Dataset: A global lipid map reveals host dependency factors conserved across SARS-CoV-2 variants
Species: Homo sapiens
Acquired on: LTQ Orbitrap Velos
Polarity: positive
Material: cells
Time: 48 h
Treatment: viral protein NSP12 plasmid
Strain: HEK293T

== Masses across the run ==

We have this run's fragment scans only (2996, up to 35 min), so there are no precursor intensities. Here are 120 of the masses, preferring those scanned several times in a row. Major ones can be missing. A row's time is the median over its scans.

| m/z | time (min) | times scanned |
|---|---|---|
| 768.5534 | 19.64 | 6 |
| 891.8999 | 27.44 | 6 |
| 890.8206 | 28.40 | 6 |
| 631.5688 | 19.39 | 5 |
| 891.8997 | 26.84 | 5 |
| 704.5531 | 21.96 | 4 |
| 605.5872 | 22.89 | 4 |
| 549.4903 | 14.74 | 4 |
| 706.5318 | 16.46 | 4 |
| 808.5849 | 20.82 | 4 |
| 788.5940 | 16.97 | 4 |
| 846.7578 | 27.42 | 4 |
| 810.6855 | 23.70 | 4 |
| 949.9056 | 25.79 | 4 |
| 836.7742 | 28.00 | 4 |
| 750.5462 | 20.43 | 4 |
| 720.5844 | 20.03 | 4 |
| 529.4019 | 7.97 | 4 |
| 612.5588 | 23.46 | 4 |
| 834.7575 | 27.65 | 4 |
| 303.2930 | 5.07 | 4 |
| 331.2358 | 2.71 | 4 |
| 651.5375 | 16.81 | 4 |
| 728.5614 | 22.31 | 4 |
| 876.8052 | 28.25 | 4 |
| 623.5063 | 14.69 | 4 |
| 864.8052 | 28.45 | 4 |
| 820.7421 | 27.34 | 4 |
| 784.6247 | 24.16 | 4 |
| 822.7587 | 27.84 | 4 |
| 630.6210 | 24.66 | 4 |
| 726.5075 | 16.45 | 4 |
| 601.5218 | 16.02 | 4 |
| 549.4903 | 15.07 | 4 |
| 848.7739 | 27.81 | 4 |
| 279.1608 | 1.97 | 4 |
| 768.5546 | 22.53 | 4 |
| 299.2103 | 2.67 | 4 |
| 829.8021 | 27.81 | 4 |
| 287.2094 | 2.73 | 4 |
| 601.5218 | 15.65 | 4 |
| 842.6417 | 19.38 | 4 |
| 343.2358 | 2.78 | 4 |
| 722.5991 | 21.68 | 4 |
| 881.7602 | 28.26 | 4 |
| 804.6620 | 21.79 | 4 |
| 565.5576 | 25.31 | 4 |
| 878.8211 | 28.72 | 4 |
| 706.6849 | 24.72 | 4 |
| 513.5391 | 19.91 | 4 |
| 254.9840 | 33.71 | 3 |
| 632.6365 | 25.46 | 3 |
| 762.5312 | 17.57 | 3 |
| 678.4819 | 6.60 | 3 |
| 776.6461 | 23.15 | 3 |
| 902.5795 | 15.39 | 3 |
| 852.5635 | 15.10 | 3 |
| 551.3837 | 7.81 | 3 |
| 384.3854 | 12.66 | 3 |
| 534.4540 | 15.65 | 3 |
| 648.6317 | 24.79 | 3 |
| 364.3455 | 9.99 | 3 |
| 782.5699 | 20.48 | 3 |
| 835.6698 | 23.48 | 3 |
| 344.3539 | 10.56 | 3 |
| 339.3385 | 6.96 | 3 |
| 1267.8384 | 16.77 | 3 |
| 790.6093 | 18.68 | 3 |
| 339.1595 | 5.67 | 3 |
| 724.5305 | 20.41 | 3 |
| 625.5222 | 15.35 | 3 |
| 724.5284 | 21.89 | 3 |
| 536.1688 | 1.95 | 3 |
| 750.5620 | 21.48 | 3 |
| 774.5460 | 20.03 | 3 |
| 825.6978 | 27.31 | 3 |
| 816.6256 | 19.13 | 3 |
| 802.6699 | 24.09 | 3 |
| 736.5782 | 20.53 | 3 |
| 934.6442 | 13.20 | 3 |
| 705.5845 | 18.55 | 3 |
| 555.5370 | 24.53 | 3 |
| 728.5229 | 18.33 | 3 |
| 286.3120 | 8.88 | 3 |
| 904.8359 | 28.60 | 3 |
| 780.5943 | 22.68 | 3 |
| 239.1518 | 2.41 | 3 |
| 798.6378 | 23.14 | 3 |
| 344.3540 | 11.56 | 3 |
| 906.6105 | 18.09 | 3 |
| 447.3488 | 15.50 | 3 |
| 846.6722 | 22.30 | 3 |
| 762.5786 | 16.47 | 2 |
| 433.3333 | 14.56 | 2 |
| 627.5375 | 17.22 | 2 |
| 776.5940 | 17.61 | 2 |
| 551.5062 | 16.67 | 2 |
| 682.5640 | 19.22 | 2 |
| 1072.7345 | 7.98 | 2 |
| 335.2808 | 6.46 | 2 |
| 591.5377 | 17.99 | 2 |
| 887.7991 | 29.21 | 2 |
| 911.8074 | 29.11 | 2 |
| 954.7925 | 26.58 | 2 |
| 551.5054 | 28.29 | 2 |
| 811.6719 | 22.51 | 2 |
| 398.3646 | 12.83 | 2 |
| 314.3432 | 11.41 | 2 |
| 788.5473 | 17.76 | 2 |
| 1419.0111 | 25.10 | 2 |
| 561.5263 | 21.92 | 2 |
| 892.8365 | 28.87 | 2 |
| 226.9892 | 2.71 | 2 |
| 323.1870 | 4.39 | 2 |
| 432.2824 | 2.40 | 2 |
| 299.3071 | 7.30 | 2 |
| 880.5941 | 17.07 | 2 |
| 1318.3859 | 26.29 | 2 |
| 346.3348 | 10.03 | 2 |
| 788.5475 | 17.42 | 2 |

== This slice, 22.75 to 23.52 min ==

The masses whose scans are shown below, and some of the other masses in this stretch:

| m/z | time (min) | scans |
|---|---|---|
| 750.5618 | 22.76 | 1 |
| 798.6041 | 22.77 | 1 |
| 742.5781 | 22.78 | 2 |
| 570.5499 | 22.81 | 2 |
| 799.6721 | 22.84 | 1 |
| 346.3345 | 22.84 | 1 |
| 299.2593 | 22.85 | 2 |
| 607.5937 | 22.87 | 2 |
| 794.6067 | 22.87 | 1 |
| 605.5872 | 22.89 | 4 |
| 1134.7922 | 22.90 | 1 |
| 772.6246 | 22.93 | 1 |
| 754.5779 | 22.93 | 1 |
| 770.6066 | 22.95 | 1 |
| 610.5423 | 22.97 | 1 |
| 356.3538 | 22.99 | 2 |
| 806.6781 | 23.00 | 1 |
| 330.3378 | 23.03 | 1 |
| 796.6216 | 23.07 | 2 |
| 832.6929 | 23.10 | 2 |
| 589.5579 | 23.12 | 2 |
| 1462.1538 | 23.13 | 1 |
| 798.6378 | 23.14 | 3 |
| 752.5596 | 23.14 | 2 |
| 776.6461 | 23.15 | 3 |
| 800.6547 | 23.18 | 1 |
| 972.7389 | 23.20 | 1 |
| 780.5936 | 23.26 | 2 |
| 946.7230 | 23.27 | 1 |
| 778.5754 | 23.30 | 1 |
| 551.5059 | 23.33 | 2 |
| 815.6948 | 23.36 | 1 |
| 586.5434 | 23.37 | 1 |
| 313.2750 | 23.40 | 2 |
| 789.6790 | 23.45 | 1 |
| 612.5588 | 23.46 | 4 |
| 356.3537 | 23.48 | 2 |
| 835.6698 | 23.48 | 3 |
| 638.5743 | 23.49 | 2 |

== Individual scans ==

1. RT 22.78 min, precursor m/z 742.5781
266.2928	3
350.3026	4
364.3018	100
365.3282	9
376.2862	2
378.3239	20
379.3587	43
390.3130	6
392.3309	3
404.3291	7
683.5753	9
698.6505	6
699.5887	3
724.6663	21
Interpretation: Ion formula probably C42H81NO7P+. This scan alone may not settle the call. Confidence 0.84.
Annotated peaks: m/z 364.3018 C26H38N+; m/z 379.3587 C25H47O2+; m/z 683.5753 C41H80O5P+ (loss of CHNO2)

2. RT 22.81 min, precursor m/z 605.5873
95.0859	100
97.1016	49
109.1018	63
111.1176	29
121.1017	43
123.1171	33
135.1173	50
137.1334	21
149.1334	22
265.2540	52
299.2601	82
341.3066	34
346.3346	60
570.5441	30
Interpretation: Reads as inorganic or metal-containing ion. This scan alone may not settle the call. Confidence 0.78.

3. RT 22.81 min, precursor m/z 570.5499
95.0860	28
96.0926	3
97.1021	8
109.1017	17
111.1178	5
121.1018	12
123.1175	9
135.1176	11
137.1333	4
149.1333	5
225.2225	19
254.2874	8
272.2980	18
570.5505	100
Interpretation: Low-mass fragments fit 149.1333 C11H17+, 137.1333 C10H17+, 135.1176 C10H15+, 123.1175 C9H15+, 121.1018 C9H13+, 111.1178 C8H15+, 109.1017 C8H13+, 97.1021 C7H13+, 95.0860 C7H11+.

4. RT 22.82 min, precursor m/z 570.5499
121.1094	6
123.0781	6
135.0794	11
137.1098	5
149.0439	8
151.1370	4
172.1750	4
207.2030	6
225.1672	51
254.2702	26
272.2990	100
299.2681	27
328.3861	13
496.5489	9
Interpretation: Ion formula probably C35H72NO4+. This scan alone may not settle the call. Much of the strong signal is not assigned to this ion.

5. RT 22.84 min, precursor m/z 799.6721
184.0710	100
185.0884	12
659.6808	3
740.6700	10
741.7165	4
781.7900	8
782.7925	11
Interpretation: Ion formula probably C46H92N2O6P+. This scan alone may not settle the call. Much of the strong signal is not assigned to this ion.

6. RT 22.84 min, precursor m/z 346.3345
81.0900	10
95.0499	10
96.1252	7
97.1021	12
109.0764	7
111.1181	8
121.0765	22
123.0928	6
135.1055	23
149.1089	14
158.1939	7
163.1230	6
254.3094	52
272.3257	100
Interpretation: Low-mass fragments fit 123.0928 C7H11N2+, 121.0765 C7H9N2+, 109.0764 C6H9N2+, 97.1021 C7H13+, 95.0499 C6H7O+.

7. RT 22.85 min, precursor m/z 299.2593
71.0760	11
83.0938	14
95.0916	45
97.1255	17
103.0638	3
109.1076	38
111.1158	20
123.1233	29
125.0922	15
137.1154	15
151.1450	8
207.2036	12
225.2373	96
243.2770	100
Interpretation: The ion is C18H35O3+. This scan alone may not settle the call. Much of the strong signal is not assigned to this ion.

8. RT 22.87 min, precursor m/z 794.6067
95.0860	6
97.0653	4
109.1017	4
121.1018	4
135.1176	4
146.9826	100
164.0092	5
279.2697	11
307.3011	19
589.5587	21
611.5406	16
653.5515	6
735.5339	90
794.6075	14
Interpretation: A weak lead: PC O-36:2, C44H86NO7P, [M+Na]+. Confidence 0.65.
Annotated peaks: m/z 95.0860 C7H11+; m/z 97.0653 C6H9O+; m/z 121.1018 C9H13+; m/z 135.1176 C10H15+; m/z 146.9826 C2H5NaO4P+; m/z 164.0092 C2H8NNaO4P+; m/z 279.2697 C19H35O+; m/z 307.3011 C21H39O+; m/z 589.5587 C39H73O3+; m/z 735.5339 C41H77NaO7P+ (loss of C3H9N); m/z 794.6075 C44H86NNaO7P+ precursor

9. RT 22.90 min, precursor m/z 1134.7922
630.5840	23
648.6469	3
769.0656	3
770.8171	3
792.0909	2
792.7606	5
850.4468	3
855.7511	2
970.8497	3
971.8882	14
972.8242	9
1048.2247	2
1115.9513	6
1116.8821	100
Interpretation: Ion formula probably C60H112NO18+. This scan alone may not settle the call.

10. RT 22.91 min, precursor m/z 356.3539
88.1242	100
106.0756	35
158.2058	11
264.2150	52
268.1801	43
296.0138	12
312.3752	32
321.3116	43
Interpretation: The ion is C22H46NO2+. Much of the strong signal is not assigned to this ion.

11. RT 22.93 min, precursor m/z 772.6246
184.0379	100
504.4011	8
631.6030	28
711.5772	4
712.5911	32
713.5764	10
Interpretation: Comes out with scan 8, and the two masses fit one molecule, C44H86NO7P, as [M+Na]+ there and [M+H]+ here. A weak lead: PC O-36:2, C44H86NO7P, [M+H]+. This scan alone may not settle the call. Confidence 0.68.
Annotated peaks: m/z 184.0379 C4H11NO5P+

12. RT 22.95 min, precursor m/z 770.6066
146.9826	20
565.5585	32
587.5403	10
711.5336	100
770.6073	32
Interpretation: C42H86NNaO7P+; most likely C42H86NO7P as [M+Na]+. No structure assigned. Confidence 0.87. Likely class: Glycerophospholipids.
Annotated peaks: m/z 146.9826 C2H5NaO4P+; m/z 565.5585 C37H73O3+; m/z 587.5403 C37H72NaO3+; m/z 711.5336 C39H77NaO7P+ (loss of C3H9N); m/z 770.6073 C42H86NNaO7P+ precursor

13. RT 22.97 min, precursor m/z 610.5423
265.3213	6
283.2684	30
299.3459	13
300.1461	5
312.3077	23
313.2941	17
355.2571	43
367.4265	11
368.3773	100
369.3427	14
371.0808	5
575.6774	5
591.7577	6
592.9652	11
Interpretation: The ion is C37H72NO5+. This scan alone may not settle the call.

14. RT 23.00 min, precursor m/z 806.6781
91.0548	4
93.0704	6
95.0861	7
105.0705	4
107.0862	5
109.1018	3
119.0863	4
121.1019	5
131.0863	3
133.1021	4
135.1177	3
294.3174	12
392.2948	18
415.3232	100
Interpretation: Low-mass fragments fit 95.0861 C7H11+, 93.0704 C7H9+.

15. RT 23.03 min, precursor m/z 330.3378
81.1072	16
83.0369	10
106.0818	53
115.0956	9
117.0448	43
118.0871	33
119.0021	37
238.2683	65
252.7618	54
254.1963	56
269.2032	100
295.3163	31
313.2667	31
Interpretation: The ion is C20H44NO2+. This scan alone may not settle the call. Much of the strong signal is not assigned to this ion.

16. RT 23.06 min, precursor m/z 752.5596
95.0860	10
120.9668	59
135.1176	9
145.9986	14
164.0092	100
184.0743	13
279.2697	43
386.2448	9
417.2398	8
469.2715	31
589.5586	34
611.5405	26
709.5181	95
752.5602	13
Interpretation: Ion formula probably C41H80NNaO7P+. This scan alone may not settle the call. Confidence 0.88.
Annotated peaks: m/z 95.0860 C7H11+; m/z 135.1176 C10H15+; m/z 145.9986 C2H6NNaO3P+; m/z 164.0092 C2H8NNaO4P+; m/z 279.2697 C19H35O+; m/z 386.2448 C18H38NNaO4P+; m/z 417.2398 C19H39NaO6P+; m/z 469.2715 C23H43NaO6P+; m/z 589.5586 C39H73O3+; m/z 611.5405 C39H72NaO3+; m/z 709.5181 C39H75NaO7P+ (loss of C2H5N); m/z 752.5602 C41H80NNaO7P+ precursor

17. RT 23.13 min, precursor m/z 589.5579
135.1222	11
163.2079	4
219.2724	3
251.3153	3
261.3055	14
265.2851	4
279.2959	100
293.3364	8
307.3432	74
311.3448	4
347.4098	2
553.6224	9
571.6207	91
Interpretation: Ion formula probably C39H73O3+. This scan alone may not settle the call. Much of the strong signal is not assigned to this ion.

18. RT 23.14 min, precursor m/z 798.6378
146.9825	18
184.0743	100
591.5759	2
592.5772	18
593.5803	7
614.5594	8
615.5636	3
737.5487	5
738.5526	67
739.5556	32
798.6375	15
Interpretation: Ion formula probably C46H89NO7P+. This scan alone may not settle the call.

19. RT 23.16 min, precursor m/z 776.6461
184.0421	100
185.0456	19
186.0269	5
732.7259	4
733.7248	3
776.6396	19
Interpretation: Ion formula probably C44H89NO7P+. The selected precursor is its M+2 isotope peak.

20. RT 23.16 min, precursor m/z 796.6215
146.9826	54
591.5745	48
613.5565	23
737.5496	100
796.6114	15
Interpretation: Ion formula probably C44H88NNaO7P+. Confidence 0.80. Likely class: Glycerophospholipids.
Annotated peaks: m/z 146.9826 C2H5NaO4P+; m/z 591.5745 C39H75O3+; m/z 737.5496 C41H79NaO7P+ (loss of C3H9N)

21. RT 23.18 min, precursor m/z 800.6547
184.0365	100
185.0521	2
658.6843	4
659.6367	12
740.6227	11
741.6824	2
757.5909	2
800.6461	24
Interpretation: Ion formula probably C46H91NO7P+. This scan alone may not settle the call.

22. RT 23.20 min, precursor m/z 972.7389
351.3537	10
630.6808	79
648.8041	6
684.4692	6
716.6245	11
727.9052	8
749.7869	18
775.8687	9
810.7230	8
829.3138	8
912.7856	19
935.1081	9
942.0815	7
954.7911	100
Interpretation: Ion formula probably C54H102NO13+.

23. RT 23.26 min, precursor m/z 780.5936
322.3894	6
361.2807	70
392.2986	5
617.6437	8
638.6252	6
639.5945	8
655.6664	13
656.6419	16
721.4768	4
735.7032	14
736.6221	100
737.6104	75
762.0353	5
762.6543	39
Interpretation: Ion formula probably C45H83NO7P+. Much of the strong signal is not assigned to this ion.

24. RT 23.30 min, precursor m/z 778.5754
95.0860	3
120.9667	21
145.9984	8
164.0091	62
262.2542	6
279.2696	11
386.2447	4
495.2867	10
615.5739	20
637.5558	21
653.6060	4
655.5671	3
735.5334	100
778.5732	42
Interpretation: C43H82NNaO7P+; most likely C43H82NO7P as [M+Na]+. No structure assigned. Confidence 0.78. Likely class: Glycerophospholipids.
Annotated peaks: m/z 145.9984 C2H6NNaO3P+; m/z 164.0091 C2H8NNaO4P+; m/z 262.2542 C18H32N+; m/z 279.2696 C19H35O+; m/z 495.2867 C25H45NaO6P+; m/z 615.5739 C41H75O3+; m/z 637.5558 C41H74NaO3+; m/z 735.5334 C41H77NaO7P+ (loss of C2H5N); m/z 778.5732 C43H82NNaO7P+ precursor

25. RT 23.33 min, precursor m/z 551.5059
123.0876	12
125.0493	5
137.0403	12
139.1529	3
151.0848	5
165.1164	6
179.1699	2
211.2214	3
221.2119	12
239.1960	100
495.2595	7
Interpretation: The ion is C35H67O4+. This scan alone may not settle the call. Much of the strong signal is not assigned to this ion.

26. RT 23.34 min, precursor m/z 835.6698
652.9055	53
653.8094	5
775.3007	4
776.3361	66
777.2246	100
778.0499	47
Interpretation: Ion formula probably C47H93N2NaO6P+. This scan alone may not settle the call. Much of the strong signal is not assigned to this ion.

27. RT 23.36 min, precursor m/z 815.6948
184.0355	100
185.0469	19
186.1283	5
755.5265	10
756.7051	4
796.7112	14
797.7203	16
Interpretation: Ion formula probably C47H94N2O6P+. The selected precursor is its M+2 isotope peak.

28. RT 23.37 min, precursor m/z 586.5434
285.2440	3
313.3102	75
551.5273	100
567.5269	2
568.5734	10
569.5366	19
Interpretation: Ion formula probably C35H72NO5+.

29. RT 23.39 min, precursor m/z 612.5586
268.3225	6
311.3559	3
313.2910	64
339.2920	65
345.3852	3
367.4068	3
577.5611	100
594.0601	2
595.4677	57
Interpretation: Ion formula probably C37H74NO5+.

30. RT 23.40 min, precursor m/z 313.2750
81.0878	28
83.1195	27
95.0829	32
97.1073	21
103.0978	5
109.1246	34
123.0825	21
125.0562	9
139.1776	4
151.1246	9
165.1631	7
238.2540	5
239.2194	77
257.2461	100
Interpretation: The ion is C19H37O3+. This scan alone may not settle the call. Much of the strong signal is not assigned to this ion.

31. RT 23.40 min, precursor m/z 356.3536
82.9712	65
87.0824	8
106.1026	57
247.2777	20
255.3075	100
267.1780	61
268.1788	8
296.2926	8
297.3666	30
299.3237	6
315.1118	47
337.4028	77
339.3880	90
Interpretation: Ion formula probably C22H46NO2+. Much of the strong signal is not assigned to this ion.

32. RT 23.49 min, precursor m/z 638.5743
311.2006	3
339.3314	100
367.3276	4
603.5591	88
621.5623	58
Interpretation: Ion formula probably C39H76NO5+. This scan alone may not settle the call. Much of the strong signal is not assigned to this ion.

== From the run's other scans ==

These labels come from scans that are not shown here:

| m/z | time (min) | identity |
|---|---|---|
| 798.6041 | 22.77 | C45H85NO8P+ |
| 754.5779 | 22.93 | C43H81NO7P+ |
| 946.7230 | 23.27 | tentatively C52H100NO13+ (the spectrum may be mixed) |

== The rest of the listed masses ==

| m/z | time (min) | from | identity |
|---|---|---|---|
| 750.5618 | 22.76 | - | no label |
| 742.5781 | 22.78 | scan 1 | tentatively C42H81NO7P+ |
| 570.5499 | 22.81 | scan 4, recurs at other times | tentatively C35H72NO4+ (the spectrum may be mixed) (perhaps background, or a peak's tail) |
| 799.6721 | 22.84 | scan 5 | tentatively C46H92N2O6P+ (the spectrum may be mixed) |
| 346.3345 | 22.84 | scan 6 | no label |
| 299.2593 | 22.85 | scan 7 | probably C18H35O3+ (the spectrum may be mixed) |
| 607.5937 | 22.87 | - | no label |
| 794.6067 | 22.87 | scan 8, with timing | probably [M+Na]+ of the molecule that gives 772.6246 (tentatively PC O-36:2) |
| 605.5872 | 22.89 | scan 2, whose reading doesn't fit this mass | no label |
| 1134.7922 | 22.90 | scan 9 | tentatively C60H112NO18+ |
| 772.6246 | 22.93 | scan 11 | tentatively PC O-36:2, C44H86NO7P [M+H]+ |
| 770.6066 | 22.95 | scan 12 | probably C42H86NO7P [M+Na]+ |
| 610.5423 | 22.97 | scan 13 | probably C37H72NO5+ |
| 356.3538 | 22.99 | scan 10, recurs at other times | probably C22H46NO2+ (the spectrum may be mixed) (perhaps background, or a peak's tail) |
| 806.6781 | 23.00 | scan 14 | no label |
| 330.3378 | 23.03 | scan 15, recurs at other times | probably C20H44NO2+ (the spectrum may be mixed) (perhaps background, or a peak's tail) |
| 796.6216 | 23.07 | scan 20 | tentatively C44H88NNaO7P+ |
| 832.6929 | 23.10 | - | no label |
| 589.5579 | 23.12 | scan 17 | tentatively C39H73O3+ (the spectrum may be mixed) |
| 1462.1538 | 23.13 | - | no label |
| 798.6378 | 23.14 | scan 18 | tentatively C46H89NO7P+ |
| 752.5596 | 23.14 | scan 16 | tentatively C41H80NNaO7P+ |
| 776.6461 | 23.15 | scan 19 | perhaps an isotope peak of C44H89NO7P+ |
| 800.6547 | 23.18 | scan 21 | tentatively C46H91NO7P+ |
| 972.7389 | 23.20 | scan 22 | tentatively C54H102NO13+ |
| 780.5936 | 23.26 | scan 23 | tentatively C45H83NO7P+ (the spectrum may be mixed) |
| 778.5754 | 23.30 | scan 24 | probably C43H82NO7P [M+Na]+ |
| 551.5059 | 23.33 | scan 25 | probably C35H67O4+ (the spectrum may be mixed) |
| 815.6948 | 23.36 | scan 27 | perhaps an isotope peak of C47H94N2O6P+ |
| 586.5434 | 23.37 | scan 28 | tentatively C35H72NO5+ |
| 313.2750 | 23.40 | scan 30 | probably C19H37O3+ (the spectrum may be mixed) |
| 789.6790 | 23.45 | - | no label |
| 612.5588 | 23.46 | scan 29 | tentatively C37H74NO5+ |
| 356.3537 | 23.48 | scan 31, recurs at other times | tentatively C22H46NO2+ (the spectrum may be mixed) (perhaps background, or a peak's tail) |
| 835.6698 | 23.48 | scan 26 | tentatively C47H93N2NaO6P+ (the spectrum may be mixed) |
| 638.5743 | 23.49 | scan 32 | tentatively C39H76NO5+ (the spectrum may be mixed) |

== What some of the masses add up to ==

- At 22.93 min, 2 masses probably come from one molecule, tentatively PC O-36:2 (C44H86NO7P): 772.6246 [M+H]+ and 794.6067 [M+Na]+.